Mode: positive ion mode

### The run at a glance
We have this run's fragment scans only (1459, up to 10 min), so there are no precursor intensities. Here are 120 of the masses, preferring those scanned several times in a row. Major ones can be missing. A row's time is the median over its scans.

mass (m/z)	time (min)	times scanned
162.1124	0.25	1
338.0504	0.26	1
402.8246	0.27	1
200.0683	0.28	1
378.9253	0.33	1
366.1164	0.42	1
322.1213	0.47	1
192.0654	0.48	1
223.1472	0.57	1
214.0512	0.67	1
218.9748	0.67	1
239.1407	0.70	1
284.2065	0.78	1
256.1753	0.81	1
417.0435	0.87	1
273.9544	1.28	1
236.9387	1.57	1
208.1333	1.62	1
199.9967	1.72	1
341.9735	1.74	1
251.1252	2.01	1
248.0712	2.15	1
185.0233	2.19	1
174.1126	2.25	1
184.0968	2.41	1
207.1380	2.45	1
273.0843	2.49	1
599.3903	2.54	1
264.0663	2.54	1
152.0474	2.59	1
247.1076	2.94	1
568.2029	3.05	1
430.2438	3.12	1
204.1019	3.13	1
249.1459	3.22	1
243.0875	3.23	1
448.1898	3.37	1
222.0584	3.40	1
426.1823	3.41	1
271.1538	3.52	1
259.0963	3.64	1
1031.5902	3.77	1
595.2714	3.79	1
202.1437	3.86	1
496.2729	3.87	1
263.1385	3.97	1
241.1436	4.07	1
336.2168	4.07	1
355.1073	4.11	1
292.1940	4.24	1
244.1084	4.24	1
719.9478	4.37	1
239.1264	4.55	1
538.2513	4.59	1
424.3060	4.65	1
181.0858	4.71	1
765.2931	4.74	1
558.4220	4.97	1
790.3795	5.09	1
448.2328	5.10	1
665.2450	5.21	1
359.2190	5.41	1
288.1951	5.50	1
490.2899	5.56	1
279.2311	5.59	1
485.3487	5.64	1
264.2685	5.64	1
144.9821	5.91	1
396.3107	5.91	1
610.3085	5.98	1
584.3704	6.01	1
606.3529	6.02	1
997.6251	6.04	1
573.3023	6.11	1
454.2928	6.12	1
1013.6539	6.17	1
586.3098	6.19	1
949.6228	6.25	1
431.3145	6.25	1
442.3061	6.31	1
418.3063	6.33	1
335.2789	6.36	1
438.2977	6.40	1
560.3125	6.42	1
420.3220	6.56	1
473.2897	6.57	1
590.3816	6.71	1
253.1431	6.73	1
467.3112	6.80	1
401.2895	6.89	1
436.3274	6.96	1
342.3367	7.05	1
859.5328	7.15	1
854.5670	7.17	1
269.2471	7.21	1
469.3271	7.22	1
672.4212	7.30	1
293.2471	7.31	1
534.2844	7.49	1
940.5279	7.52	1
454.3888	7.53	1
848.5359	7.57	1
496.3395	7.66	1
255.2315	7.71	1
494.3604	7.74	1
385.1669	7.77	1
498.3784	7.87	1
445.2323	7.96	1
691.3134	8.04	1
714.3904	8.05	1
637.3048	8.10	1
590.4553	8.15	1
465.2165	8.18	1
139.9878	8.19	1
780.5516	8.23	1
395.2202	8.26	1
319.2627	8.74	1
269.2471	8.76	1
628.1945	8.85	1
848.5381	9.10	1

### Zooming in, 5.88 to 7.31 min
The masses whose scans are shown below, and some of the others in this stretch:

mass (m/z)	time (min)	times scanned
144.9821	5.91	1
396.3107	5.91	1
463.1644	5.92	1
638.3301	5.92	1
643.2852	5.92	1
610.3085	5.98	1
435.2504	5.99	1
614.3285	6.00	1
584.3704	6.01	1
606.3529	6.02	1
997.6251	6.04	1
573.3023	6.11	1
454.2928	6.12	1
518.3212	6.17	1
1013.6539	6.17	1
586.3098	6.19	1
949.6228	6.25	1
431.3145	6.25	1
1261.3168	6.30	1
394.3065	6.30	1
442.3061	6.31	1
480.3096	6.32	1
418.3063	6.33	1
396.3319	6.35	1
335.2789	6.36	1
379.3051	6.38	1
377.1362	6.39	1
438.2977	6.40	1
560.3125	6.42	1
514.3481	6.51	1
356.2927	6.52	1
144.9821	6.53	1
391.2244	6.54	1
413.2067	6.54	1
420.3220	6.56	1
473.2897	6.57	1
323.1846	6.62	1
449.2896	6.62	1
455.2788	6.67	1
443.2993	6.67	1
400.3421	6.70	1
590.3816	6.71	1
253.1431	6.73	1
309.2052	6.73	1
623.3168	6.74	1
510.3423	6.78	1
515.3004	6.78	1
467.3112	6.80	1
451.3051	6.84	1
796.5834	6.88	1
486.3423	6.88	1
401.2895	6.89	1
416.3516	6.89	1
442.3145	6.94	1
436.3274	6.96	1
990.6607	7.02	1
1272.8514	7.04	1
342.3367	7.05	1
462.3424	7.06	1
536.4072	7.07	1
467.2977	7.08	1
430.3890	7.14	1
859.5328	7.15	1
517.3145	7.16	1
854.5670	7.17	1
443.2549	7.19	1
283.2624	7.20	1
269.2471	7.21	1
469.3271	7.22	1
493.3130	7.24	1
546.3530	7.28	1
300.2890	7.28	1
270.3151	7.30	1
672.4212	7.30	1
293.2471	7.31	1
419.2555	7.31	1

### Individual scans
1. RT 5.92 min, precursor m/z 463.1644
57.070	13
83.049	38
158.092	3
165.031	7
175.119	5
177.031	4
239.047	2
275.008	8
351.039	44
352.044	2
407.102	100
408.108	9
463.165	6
C20H33O8P2+; most likely C20H32O8P2 as [M+H]+. No structure assigned.
Peaks:
  m/z 57.070 C4H9+
  m/z 83.049 C5H7O+
  m/z 165.031 C5H10O4P+
  m/z 177.031 C6H10O4P+
  m/z 275.008 C6H13O8P2+
  m/z 351.039 C12H17O8P2+
  m/z 407.102 C16H25O8P2+ (loss of C4H8)
  m/z 463.165 precursor
Ranked candidates for C20H32O8P2 [M+H]+:
  COP1(=O)OCC2(CO1)COP(=O)(Oc1ccc(C(C)(C)C)cc1C(C)(C)C)OC2 (in silico) 0.16
  other 0.84

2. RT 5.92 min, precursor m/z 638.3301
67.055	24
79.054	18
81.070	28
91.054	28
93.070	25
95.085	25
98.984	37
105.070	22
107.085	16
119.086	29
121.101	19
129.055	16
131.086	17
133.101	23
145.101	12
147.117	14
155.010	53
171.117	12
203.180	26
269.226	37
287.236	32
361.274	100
Tentatively the lipid LPI 20:4 (C29H49O12P, [M+NH4]+).
Peaks:
  m/z 67.055 C5H7+
  m/z 79.054 C6H7+
  m/z 81.070 C6H9+
  m/z 91.054 C7H7+
  m/z 93.070 C7H9+
  m/z 95.085 C7H11+
  m/z 98.984 H4O4P+
  m/z 105.070 C8H9+
  m/z 107.085 C8H11+
  m/z 119.086 C9H11+
  m/z 121.101 C9H13+
  m/z 129.055 C6H9O3+
  m/z 131.086 C10H11+
  m/z 133.101 C10H13+
  m/z 145.101 C11H13+
  m/z 147.117 C11H15+
  m/z 155.010 C3H8O5P+
  m/z 171.117 C13H15+
  m/z 203.180 C15H23+
  m/z 269.226 C20H29+
  m/z 287.236 C20H31O+
  m/z 361.274 C23H37O3+

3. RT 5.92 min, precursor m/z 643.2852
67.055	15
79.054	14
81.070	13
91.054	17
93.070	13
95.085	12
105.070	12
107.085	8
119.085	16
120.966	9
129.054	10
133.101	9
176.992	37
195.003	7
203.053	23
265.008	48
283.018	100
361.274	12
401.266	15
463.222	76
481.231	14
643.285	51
Elutes with scan 2, and together they fit one molecule, C29H49O12P, as [M+NH4]+ there and [M+Na]+ here. Tentatively the lipid LPI 20:4 (C29H49O12P, [M+Na]+).
Peaks:
  m/z 67.055 C5H7+
  m/z 79.054 C6H7+
  m/z 81.070 C6H9+
  m/z 91.054 C7H7+
  m/z 93.070 C7H9+
  m/z 95.085 C7H11+
  m/z 105.070 C8H9+
  m/z 107.085 C8H11+
  m/z 119.085 C9H11+
  m/z 129.054 C6H9O3+
  m/z 133.101 C10H13+
  m/z 176.992 C3H7NaO5P+
  m/z 195.003 C3H9NaO6P+
  m/z 203.053 C6H12NaO6+
  m/z 265.008 C6H11NaO8P+
  m/z 283.018 C6H13NaO9P+
  m/z 361.274 C23H37O3+
  m/z 463.222 C23H37NaO6P+
  m/z 481.231 C23H39NaO7P+
  m/z 643.285 precursor

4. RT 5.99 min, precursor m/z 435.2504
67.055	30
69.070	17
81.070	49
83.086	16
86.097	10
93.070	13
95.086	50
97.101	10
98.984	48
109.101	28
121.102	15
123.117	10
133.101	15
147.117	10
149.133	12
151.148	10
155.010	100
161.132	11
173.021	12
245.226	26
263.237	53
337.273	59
C21H40O7P+; most likely C21H39O7P as [M+H]+. No structure assigned.
Peaks:
  m/z 67.055 C5H7+
  m/z 69.070 C5H9+
  m/z 81.070 C6H9+
  m/z 83.086 C6H11+
  m/z 93.070 C7H9+
  m/z 95.086 C7H11+
  m/z 97.101 C7H13+
  m/z 98.984 H4O4P+
  m/z 109.101 C8H13+
  m/z 121.102 C9H13+
  m/z 123.117 C9H15+
  m/z 133.101 C10H13+
  m/z 147.117 C11H15+
  m/z 149.133 C11H17+
  m/z 151.148 C11H19+
  m/z 155.010 C3H8O5P+
  m/z 161.132 C12H17+
  m/z 173.021 C3H10O6P+
  m/z 245.226 C18H29+
  m/z 263.237 C18H31O+
  m/z 337.273 C21H37O3+ (loss of H3PO4)

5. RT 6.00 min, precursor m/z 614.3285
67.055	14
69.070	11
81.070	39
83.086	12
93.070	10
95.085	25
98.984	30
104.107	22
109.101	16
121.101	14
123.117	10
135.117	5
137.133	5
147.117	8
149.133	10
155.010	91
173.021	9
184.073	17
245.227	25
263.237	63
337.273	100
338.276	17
Composition C27H53NO12P+; not identified further.
Peaks:
  m/z 67.055 C5H7+
  m/z 69.070 C5H9+
  m/z 81.070 C6H9+
  m/z 83.086 C6H11+
  m/z 93.070 C7H9+
  m/z 95.085 C7H11+
  m/z 98.984 H4O4P+
  m/z 109.101 C8H13+
  m/z 121.101 C9H13+
  m/z 123.117 C9H15+
  m/z 135.117 C10H15+
  m/z 137.133 C10H17+
  m/z 147.117 C11H15+
  m/z 149.133 C11H17+
  m/z 155.010 C3H8O5P+
  m/z 173.021 C3H10O6P+
  m/z 184.073 C5H15NO4P+
  m/z 245.227 C18H29+
  m/z 263.237 C18H31O+
  m/z 337.273 C21H37O3+

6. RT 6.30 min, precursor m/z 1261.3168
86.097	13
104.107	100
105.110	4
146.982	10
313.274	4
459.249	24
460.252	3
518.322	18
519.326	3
Small ions: 104.107 C5H14NO+, 86.097 C5H12N+. Commonly read as 104.107 (choline), though other structures fit.

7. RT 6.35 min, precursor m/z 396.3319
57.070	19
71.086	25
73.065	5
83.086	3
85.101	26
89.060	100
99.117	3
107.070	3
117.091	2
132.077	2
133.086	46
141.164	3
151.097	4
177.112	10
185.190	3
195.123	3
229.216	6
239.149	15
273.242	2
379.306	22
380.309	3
[M+NH4]+ of C20H42O6; a weak lead is 2-[2-[2-[2-(2-decoxyethoxy)ethoxy]ethoxy]ethoxy]ethanol, CCCCCCCCCCOCCOCCOCCOCCOCCO or something close to it.
Peaks:
  m/z 57.070 C4H9+
  m/z 71.086 C5H11+
  m/z 73.065 C4H9O+
  m/z 85.101 C6H13+
  m/z 89.060 C4H9O2+
  m/z 133.086 C6H13O3+
  m/z 177.112 C8H17O4+
  m/z 239.149 C10H23O6+
  m/z 379.306 C20H43O6+ (loss of NH3)

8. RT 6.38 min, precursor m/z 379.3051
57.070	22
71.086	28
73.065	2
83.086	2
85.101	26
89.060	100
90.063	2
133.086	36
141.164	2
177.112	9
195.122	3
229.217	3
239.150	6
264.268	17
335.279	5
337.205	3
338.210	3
Comes out with scan 7, and together they fit one molecule, C20H42O6, as [M+NH4]+ there and [M+H]+ here. That would make the ion C20H43O6+.
Peaks:
  m/z 57.070 C4H9+
  m/z 71.086 C5H11+
  m/z 85.101 C6H13+
  m/z 89.060 C4H9O2+
  m/z 133.086 C6H13O3+
  m/z 177.112 C8H17O4+
  m/z 239.150 C10H23O6+
  m/z 335.279 C18H39O5+ (loss of C2H4O)

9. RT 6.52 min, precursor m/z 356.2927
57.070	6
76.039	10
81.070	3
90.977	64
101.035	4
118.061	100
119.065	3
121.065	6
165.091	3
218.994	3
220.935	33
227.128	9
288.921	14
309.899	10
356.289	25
Small ions: 121.065 C8H9O+, 76.039 C2H6NO2+, 57.070 C4H9+.

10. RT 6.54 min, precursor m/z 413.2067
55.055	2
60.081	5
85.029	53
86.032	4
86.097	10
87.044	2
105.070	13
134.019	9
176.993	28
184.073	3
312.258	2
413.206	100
Tentative composition C23H29N2O5+.
Peaks:
  m/z 60.081 C3H10N+
  m/z 85.029 C4H5O2+
  m/z 86.097 C5H12N+
  m/z 87.044 C4H7O2+
  m/z 105.070 C8H9+
  m/z 413.206 precursor
Ranked candidates for C23H28N2O5 [M+H]+:
  C[N+](C)(C)CC(CC(=O)[O-])OC(=O)c1ccccc1NC(=O)CCc1ccccc1 (in silico) 0.12
  other 0.88

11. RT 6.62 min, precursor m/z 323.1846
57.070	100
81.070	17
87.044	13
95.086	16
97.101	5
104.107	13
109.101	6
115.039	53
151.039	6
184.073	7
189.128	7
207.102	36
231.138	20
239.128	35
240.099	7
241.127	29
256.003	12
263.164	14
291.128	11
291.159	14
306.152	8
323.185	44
Tentative composition C18H27O5+.
Peaks:
  m/z 57.070 C4H9+
  m/z 81.070 C6H9+
  m/z 87.044 C4H7O2+
  m/z 95.086 C7H11+
  m/z 97.101 C7H13+
  m/z 109.101 C8H13+
  m/z 115.039 C5H7O3+
  m/z 151.039 C8H7O3+
  m/z 189.128 C13H17O+
  m/z 207.102 C12H15O3+
  m/z 231.138 C15H19O2+ (loss of C3H8O3)
  m/z 239.128 C13H19O4+ (loss of C5H8O)
  m/z 263.164 C16H23O3+ (loss of C2H4O2)
  m/z 291.159 C17H23O4+ (loss of CH4O)
  m/z 323.185 precursor

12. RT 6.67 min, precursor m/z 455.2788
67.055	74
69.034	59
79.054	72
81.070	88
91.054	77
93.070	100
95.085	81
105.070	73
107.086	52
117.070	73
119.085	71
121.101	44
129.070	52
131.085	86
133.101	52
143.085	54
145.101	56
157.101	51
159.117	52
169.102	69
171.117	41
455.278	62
Composition C28H39O5+; not identified further.
Peaks:
  m/z 67.055 C5H7+
  m/z 69.034 C4H5O+
  m/z 79.054 C6H7+
  m/z 81.070 C6H9+
  m/z 91.054 C7H7+
  m/z 93.070 C7H9+
  m/z 95.085 C7H11+
  m/z 105.070 C8H9+
  m/z 107.086 C8H11+
  m/z 117.070 C9H9+
  m/z 119.085 C9H11+
  m/z 121.101 C9H13+
  m/z 129.070 C10H9+
  m/z 131.085 C10H11+
  m/z 133.101 C10H13+
  m/z 143.085 C11H11+
  m/z 145.101 C11H13+
  m/z 157.101 C12H13+
  m/z 159.117 C12H15+
  m/z 169.102 C13H13+
  m/z 171.117 C13H15+
  m/z 455.278 precursor

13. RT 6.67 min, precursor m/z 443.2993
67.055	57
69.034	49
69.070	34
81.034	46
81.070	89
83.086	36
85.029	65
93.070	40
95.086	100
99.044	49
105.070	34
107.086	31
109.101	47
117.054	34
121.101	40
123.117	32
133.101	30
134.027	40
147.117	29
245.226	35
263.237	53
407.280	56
Tentative composition C24H43O7+. This ion alone may not settle the call.
Peaks:
  m/z 67.055 C5H7+
  m/z 69.034 C4H5O+
  m/z 69.070 C5H9+
  m/z 81.034 C5H5O+
  m/z 81.070 C6H9+
  m/z 83.086 C6H11+
  m/z 85.029 C4H5O2+
  m/z 93.070 C7H9+
  m/z 95.086 C7H11+
  m/z 99.044 C5H7O2+
  m/z 105.070 C8H9+
  m/z 107.086 C8H11+
  m/z 109.101 C8H13+
  m/z 117.054 C5H9O3+
  m/z 121.101 C9H13+
  m/z 123.117 C9H15+
  m/z 133.101 C10H13+
  m/z 147.117 C11H15+
  m/z 245.226 C18H29+
  m/z 263.237 C18H31O+
  m/z 407.280 C24H39O5+ (loss of 2 H2O)

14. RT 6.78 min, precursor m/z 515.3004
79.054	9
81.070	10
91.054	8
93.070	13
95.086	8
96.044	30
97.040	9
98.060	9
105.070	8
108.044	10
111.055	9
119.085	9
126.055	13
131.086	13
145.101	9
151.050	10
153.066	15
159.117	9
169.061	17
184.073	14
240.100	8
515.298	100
Small ions: 169.061 C7H9N2O3+, 159.117 C12H15+, 153.066 C7H9N2O2+, 145.101 C11H13+, 131.086 C10H11+, 126.055 C6H8NO2+, 119.085 C9H11+, 111.055 C5H7N2O+, 108.044 C6H6NO+, 105.070 C8H9+, 98.060 C5H8NO+, 97.040 C4H5N2O+, 96.044 C5H6NO+, 95.086 C7H11+, 93.070 C7H9+, 91.054 C7H7+, 81.070 C6H9+, 79.054 C6H7+. Commonly read as 91.054 (benzyl or tropylium), though other structures fit.

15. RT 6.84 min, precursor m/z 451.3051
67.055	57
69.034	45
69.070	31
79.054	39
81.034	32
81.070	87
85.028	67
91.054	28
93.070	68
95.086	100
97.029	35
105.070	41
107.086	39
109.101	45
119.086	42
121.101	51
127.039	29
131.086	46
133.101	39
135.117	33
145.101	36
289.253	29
Tentative composition C26H43O6+.
Peaks:
  m/z 67.055 C5H7+
  m/z 69.034 C4H5O+
  m/z 69.070 C5H9+
  m/z 79.054 C6H7+
  m/z 81.034 C5H5O+
  m/z 81.070 C6H9+
  m/z 85.028 C4H5O2+
  m/z 91.054 C7H7+
  m/z 93.070 C7H9+
  m/z 95.086 C7H11+
  m/z 97.029 C5H5O2+
  m/z 105.070 C8H9+
  m/z 107.086 C8H11+
  m/z 109.101 C8H13+
  m/z 119.086 C9H11+
  m/z 121.101 C9H13+
  m/z 127.039 C6H7O3+
  m/z 131.086 C10H11+
  m/z 133.101 C10H13+
  m/z 135.117 C10H15+
  m/z 145.101 C11H13+
  m/z 289.253 C20H33O+

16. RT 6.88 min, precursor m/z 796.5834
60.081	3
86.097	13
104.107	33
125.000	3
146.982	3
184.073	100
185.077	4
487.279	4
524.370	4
Tentative composition C45H83NO8P+.
Peaks:
  m/z 86.097 C5H12N+
  m/z 104.107 C5H14NO+
  m/z 184.073 C5H15NO4P+

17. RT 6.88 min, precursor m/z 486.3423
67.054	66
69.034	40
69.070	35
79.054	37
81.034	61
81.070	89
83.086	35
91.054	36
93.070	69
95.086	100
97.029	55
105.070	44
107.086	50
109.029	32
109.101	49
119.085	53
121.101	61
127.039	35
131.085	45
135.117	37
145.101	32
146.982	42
C26H48NO7+; most likely C26H44O7 as [M+NH4]+. No structure assigned.
Peaks:
  m/z 67.054 C5H7+
  m/z 69.034 C4H5O+
  m/z 69.070 C5H9+
  m/z 79.054 C6H7+
  m/z 81.034 C5H5O+
  m/z 81.070 C6H9+
  m/z 83.086 C6H11+
  m/z 91.054 C7H7+
  m/z 93.070 C7H9+
  m/z 95.086 C7H11+
  m/z 97.029 C5H5O2+
  m/z 105.070 C8H9+
  m/z 107.086 C8H11+
  m/z 109.029 C6H5O2+
  m/z 109.101 C8H13+
  m/z 119.085 C9H11+
  m/z 121.101 C9H13+
  m/z 127.039 C6H7O3+
  m/z 131.085 C10H11+
  m/z 135.117 C10H15+
  m/z 145.101 C11H13+

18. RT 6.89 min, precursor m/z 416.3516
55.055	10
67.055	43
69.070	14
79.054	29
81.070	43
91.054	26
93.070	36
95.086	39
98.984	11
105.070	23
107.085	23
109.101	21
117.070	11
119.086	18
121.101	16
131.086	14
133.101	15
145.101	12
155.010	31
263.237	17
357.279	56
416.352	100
C27H46NO2+; most likely C27H46NO2 as [M]+. No structure assigned.
Peaks:
  m/z 55.055 C4H7+
  m/z 67.055 C5H7+
  m/z 69.070 C5H9+
  m/z 79.054 C6H7+
  m/z 81.070 C6H9+
  m/z 91.054 C7H7+
  m/z 93.070 C7H9+
  m/z 95.086 C7H11+
  m/z 105.070 C8H9+
  m/z 107.085 C8H11+
  m/z 109.101 C8H13+
  m/z 117.070 C9H9+
  m/z 119.086 C9H11+
  m/z 121.101 C9H13+
  m/z 131.086 C10H11+
  m/z 133.101 C10H13+
  m/z 145.101 C11H13+
  m/z 263.237 C18H31O+
  m/z 357.279 C24H37O2+ (loss of C3H9N)
  m/z 416.352 precursor

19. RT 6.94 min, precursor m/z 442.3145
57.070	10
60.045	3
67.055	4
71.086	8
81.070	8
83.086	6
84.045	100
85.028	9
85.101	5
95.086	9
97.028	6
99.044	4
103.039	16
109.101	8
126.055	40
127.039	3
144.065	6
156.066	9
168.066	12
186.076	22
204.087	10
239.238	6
Composition C24H44NO6+; not identified further.
Peaks:
  m/z 57.070 C4H9+
  m/z 71.086 C5H11+
  m/z 81.070 C6H9+
  m/z 83.086 C6H11+
  m/z 84.045 C4H6NO+
  m/z 85.028 C4H5O2+
  m/z 85.101 C6H13+
  m/z 95.086 C7H11+
  m/z 97.028 C5H5O2+
  m/z 99.044 C5H7O2+
  m/z 103.039 C4H7O3+
  m/z 109.101 C8H13+
  m/z 126.055 C6H8NO2+
  m/z 144.065 C6H10NO3+
  m/z 156.066 C7H10NO3+
  m/z 168.066 C8H10NO3+
  m/z 186.076 C8H12NO4+
  m/z 204.087 C8H14NO5+
  m/z 239.238 C16H31O+
Ranked candidates:
  CCCCCCCCCCCCCCCC(=O)N(C(C)=O)C1C(O)OC(CO)C(O)C1O as [M+H-H2O]+ (in silico) 0.10
  CCCCCCCCCCCCCCCC(=O)OCC(O)COC(=O)C1CCC(=O)N1 as [M+H]+ 0.03
  other 0.87

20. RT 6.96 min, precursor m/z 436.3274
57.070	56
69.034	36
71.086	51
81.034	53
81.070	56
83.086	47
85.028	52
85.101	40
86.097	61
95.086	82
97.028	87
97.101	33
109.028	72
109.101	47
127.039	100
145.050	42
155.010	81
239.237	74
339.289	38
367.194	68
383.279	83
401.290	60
Composition C22H46NO7+; not identified further.
Peaks:
  m/z 57.070 C4H9+
  m/z 69.034 C4H5O+
  m/z 71.086 C5H11+
  m/z 81.034 C5H5O+
  m/z 81.070 C6H9+
  m/z 83.086 C6H11+
  m/z 85.028 C4H5O2+
  m/z 85.101 C6H13+
  m/z 95.086 C7H11+
  m/z 97.028 C5H5O2+
  m/z 97.101 C7H13+
  m/z 109.028 C6H5O2+
  m/z 109.101 C8H13+
  m/z 127.039 C6H7O3+
  m/z 145.050 C6H9O4+
  m/z 239.237 C16H31O+
  m/z 339.289 C21H39O3+
  m/z 383.279 C22H39O5+ (loss of 2 H2O + NH3)
  m/z 401.290 C22H41O6+ (loss of H2O + NH3)

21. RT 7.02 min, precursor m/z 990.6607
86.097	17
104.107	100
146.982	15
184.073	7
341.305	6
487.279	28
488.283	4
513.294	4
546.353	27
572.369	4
Small ions: 104.107 C5H14NO+, 86.097 C5H12N+. Commonly read as 104.107 (choline), though other structures fit.

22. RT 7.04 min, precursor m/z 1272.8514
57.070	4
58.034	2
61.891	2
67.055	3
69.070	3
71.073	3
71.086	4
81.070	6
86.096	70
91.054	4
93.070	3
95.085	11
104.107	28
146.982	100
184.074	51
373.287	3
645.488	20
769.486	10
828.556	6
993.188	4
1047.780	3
Small ions: 104.107 C5H14NO+, 95.085 C7H11+, 86.096 C5H12N+, 81.070 C6H9+. Commonly read as 104.107 (choline), though other structures fit.

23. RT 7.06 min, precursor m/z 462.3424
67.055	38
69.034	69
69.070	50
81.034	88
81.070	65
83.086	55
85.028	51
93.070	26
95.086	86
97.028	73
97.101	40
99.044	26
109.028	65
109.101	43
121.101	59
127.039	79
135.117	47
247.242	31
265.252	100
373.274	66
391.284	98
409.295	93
C24H48NO7+; most likely C24H44O7 as [M+NH4]+. No structure assigned.
Peaks:
  m/z 67.055 C5H7+
  m/z 69.034 C4H5O+
  m/z 69.070 C5H9+
  m/z 81.034 C5H5O+
  m/z 81.070 C6H9+
  m/z 83.086 C6H11+
  m/z 85.028 C4H5O2+
  m/z 93.070 C7H9+
  m/z 95.086 C7H11+
  m/z 97.028 C5H5O2+
  m/z 97.101 C7H13+
  m/z 99.044 C5H7O2+
  m/z 109.028 C6H5O2+
  m/z 109.101 C8H13+
  m/z 121.101 C9H13+
  m/z 127.039 C6H7O3+
  m/z 135.117 C10H15+
  m/z 247.242 C18H31+
  m/z 265.252 C18H33O+
  m/z 373.274 C24H37O3+
  m/z 391.284 C24H39O4+
  m/z 409.295 C24H41O5+ (loss of 2 H2O + NH3)

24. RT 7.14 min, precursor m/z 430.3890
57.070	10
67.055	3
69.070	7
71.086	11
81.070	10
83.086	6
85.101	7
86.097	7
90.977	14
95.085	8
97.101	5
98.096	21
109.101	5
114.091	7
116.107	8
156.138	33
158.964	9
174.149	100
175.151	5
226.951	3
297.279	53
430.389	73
C25H52NO4+; most likely C25H51NO4 as [M+H]+. No structure assigned.
Peaks:
  m/z 57.070 C4H9+
  m/z 69.070 C5H9+
  m/z 71.086 C5H11+
  m/z 81.070 C6H9+
  m/z 83.086 C6H11+
  m/z 85.101 C6H13+
  m/z 86.097 C5H12N+
  m/z 95.085 C7H11+
  m/z 97.101 C7H13+
  m/z 98.096 C6H12N+
  m/z 109.101 C8H13+
  m/z 114.091 C6H12NO+
  m/z 116.107 C6H14NO+
  m/z 156.138 C9H18NO+
  m/z 174.149 C9H20NO2+
  m/z 297.279 C19H37O2+
  m/z 430.389 precursor
Ranked candidates for C25H51NO4 [M+H]+:
  CCCCCCCCCCCCCCCC(=O)OC(C)CN(CC(C)O)CC(C)O (in silico) 0.19
  other 0.81

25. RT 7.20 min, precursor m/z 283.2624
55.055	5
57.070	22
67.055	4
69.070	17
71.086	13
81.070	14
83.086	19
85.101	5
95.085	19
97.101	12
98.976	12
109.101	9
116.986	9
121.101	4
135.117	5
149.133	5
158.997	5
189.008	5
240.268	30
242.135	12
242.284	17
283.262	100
Composition C18H35O2+; not identified further.
Peaks:
  m/z 55.055 C4H7+
  m/z 57.070 C4H9+
  m/z 67.055 C5H7+
  m/z 69.070 C5H9+
  m/z 71.086 C5H11+
  m/z 81.070 C6H9+
  m/z 83.086 C6H11+
  m/z 85.101 C6H13+
  m/z 95.085 C7H11+
  m/z 97.101 C7H13+
  m/z 109.101 C8H13+
  m/z 121.101 C9H13+
  m/z 135.117 C10H15+
  m/z 149.133 C11H17+
  m/z 283.262 precursor

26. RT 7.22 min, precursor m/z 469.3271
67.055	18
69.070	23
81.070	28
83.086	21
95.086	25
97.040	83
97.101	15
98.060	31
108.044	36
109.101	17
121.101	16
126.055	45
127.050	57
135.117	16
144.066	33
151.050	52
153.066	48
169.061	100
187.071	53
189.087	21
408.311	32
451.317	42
Composition C25H45N2O6+; not identified further.
Peaks:
  m/z 67.055 C5H7+
  m/z 69.070 C5H9+
  m/z 81.070 C6H9+
  m/z 83.086 C6H11+
  m/z 95.086 C7H11+
  m/z 97.040 C4H5N2O+
  m/z 97.101 C7H13+
  m/z 98.060 C5H8NO+
  m/z 108.044 C6H6NO+
  m/z 109.101 C8H13+
  m/z 121.101 C9H13+
  m/z 126.055 C6H8NO2+
  m/z 127.050 C5H7N2O2+
  m/z 135.117 C10H15+
  m/z 144.066 C6H10NO3+
  m/z 151.050 C7H7N2O2+
  m/z 153.066 C7H9N2O2+
  m/z 169.061 C7H9N2O3+
  m/z 187.071 C7H11N2O4+
  m/z 189.087 C7H13N2O4+
  m/z 408.311 C24H42NO4+ (loss of CH3NO2)
  m/z 451.317 C25H43N2O5+ (loss of H2O)
Ranked candidates for C25H44N2O6 [M+H]+:
  CCCCCCCCC=CCCCCCCCC(=O)OCC1OC2NC(=O)NC2C(O)C1O (in silico) 0.11
  other 0.89

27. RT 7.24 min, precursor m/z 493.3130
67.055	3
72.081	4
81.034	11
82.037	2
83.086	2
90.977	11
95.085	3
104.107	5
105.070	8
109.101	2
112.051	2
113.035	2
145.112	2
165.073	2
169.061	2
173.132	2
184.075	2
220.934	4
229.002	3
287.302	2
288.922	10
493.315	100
Small ions: 173.132 C13H17+, 169.061 C7H9N2O3+, 113.035 C4H5N2O2+, 109.101 C8H13+, 105.070 C8H9+, 104.107 C5H14NO+, 95.085 C7H11+, 83.086 C6H11+, 81.034 C5H5O+, 72.081 C4H10N+, 67.055 C5H7+. Commonly read as 104.107 (choline), though other structures fit.

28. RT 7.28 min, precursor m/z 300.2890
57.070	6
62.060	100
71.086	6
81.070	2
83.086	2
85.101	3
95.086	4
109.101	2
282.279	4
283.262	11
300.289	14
Palmitoylethanolamide, C18H37NO2, [M+H]+, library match (level 2). SMILES CCCCCCCCCCCCCCCC(=O)NCCO Branching and double-bond position are not determined by this spectrum.
Peaks:
  m/z 57.070 C4H9+
  m/z 62.060 C2H8NO+
  m/z 71.086 C5H11+
  m/z 81.070 C6H9+
  m/z 83.086 C6H11+
  m/z 85.101 C6H13+
  m/z 95.086 C7H11+
  m/z 109.101 C8H13+
  m/z 282.279 C18H36NO+ (loss of H2O)
  m/z 283.262 C18H35O2+ (loss of NH3)
  m/z 300.289 precursor

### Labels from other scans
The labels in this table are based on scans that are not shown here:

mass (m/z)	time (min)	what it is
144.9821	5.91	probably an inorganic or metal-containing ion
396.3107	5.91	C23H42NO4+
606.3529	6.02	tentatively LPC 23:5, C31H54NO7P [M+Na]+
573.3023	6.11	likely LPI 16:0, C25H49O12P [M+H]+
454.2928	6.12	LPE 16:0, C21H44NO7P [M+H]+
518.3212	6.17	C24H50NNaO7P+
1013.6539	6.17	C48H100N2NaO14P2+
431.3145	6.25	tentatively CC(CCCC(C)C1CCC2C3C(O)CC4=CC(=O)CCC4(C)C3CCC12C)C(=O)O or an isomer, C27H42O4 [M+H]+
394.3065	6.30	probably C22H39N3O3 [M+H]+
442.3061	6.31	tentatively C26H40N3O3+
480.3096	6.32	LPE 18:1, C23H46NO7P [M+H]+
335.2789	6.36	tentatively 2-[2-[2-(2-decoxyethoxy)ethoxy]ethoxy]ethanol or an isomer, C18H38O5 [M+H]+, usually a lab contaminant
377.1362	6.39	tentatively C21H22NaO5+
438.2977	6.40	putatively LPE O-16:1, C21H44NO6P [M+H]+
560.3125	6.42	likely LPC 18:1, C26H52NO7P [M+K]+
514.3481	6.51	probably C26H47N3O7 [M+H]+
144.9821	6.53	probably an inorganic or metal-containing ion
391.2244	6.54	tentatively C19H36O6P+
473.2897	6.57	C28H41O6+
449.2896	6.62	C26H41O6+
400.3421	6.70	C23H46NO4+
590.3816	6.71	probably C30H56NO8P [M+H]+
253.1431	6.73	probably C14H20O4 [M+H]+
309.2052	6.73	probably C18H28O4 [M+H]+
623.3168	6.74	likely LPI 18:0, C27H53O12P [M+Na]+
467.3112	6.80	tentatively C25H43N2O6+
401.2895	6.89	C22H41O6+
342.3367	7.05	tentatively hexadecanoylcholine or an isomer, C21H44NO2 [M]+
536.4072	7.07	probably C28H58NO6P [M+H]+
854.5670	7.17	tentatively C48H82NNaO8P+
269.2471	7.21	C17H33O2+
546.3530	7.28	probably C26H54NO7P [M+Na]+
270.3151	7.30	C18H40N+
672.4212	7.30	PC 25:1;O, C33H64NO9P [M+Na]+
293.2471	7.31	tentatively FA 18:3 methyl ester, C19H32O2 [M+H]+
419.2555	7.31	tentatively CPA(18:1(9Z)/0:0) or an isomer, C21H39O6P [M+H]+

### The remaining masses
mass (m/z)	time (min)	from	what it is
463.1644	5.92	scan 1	probably C20H32O8P2 [M+H]+
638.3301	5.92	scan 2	tentatively LPI 20:4, C29H49O12P [M+NH4]+
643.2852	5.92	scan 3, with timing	probably [M+Na]+ of the molecule that gives 638.3301 (tentatively LPI 20:4)
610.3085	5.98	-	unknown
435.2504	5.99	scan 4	probably C21H39O7P [M+H]+
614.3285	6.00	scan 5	C27H53NO12P+
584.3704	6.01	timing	probably [M+H]+ of the molecule that gives 606.3529 (tentatively LPC 23:5)
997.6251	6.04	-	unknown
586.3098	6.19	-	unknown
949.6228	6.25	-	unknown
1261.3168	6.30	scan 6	unknown
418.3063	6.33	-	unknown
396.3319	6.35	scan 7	tentatively 2-[2-[2-[2-(2-decoxyethoxy)ethoxy]ethoxy]ethoxy]ethanol or an isomer, C20H42O6 [M+NH4]+, usually a lab contaminant
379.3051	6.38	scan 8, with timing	probably [M+H]+ of the molecule that gives 396.3319 (C20H42O6), usually a lab contaminant
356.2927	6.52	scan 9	unknown
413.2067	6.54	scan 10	tentatively C23H29N2O5+
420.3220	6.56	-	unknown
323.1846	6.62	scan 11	tentatively C18H27O5+
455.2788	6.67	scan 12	C28H39O5+
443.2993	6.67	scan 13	tentatively C24H43O7+
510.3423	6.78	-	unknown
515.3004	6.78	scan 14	unknown
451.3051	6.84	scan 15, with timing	probably [M+H-H2O]+ of the molecule that gives 486.3423 (C26H44O7)
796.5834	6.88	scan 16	tentatively C45H83NO8P+
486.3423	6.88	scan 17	probably C26H44O7 [M+NH4]+
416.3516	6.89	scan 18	probably C27H46NO2 [M]+
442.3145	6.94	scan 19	C24H44NO6+
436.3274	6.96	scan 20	C22H46NO7+
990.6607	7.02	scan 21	unknown
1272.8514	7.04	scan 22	unknown
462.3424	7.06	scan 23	probably C24H44O7 [M+NH4]+
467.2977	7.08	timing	probably [M+Na]+ of the molecule that gives 462.3424 (C24H44O7)
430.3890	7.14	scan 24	probably C25H51NO4 [M+H]+
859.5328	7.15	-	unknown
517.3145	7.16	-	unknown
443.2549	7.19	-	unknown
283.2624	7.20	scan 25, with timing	probably [M+H-NH3]+ of the molecule that gives 300.2890 (putatively Palmitoylethanolamide or an isomer)
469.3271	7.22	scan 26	C25H45N2O6+
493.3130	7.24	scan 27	unknown
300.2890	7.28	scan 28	putatively Palmitoylethanolamide or an isomer, C18H37NO2 [M+H]+

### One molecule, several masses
- At 5.92 min, 2 masses probably come from one molecule, tentatively LPI 20:4 (C29H49O12P): 638.3301 [M+NH4]+ and 643.2852 [M+Na]+.
- At 6.02 min, 2 masses probably come from one molecule, tentatively LPC 23:5 (C31H54NO7P): 606.3529 [M+Na]+ and 584.3704 [M+H]+.
- At 6.35 min, 2 masses probably come from one molecule, tentatively 2-[2-[2-[2-(2-decoxyethoxy)ethoxy]ethoxy]ethoxy]ethanol or an isomer (C20H42O6), usually a lab contaminant: 396.3319 [M+NH4]+ and 379.3051 [M+H]+.
- At 6.88 min, 2 masses probably come from one molecule, C26H44O7: 486.3423 [M+NH4]+ and 451.3051 [M+H-H2O]+.
- At 7.06 min, 2 masses probably come from one molecule, C24H44O7: 462.3424 [M+NH4]+ and 467.2977 [M+Na]+.
- At 7.28 min, 2 masses probably come from one molecule, putatively Palmitoylethanolamide or an isomer (C18H37NO2): 300.2890 [M+H]+ and 283.2624 [M+H-NH3]+.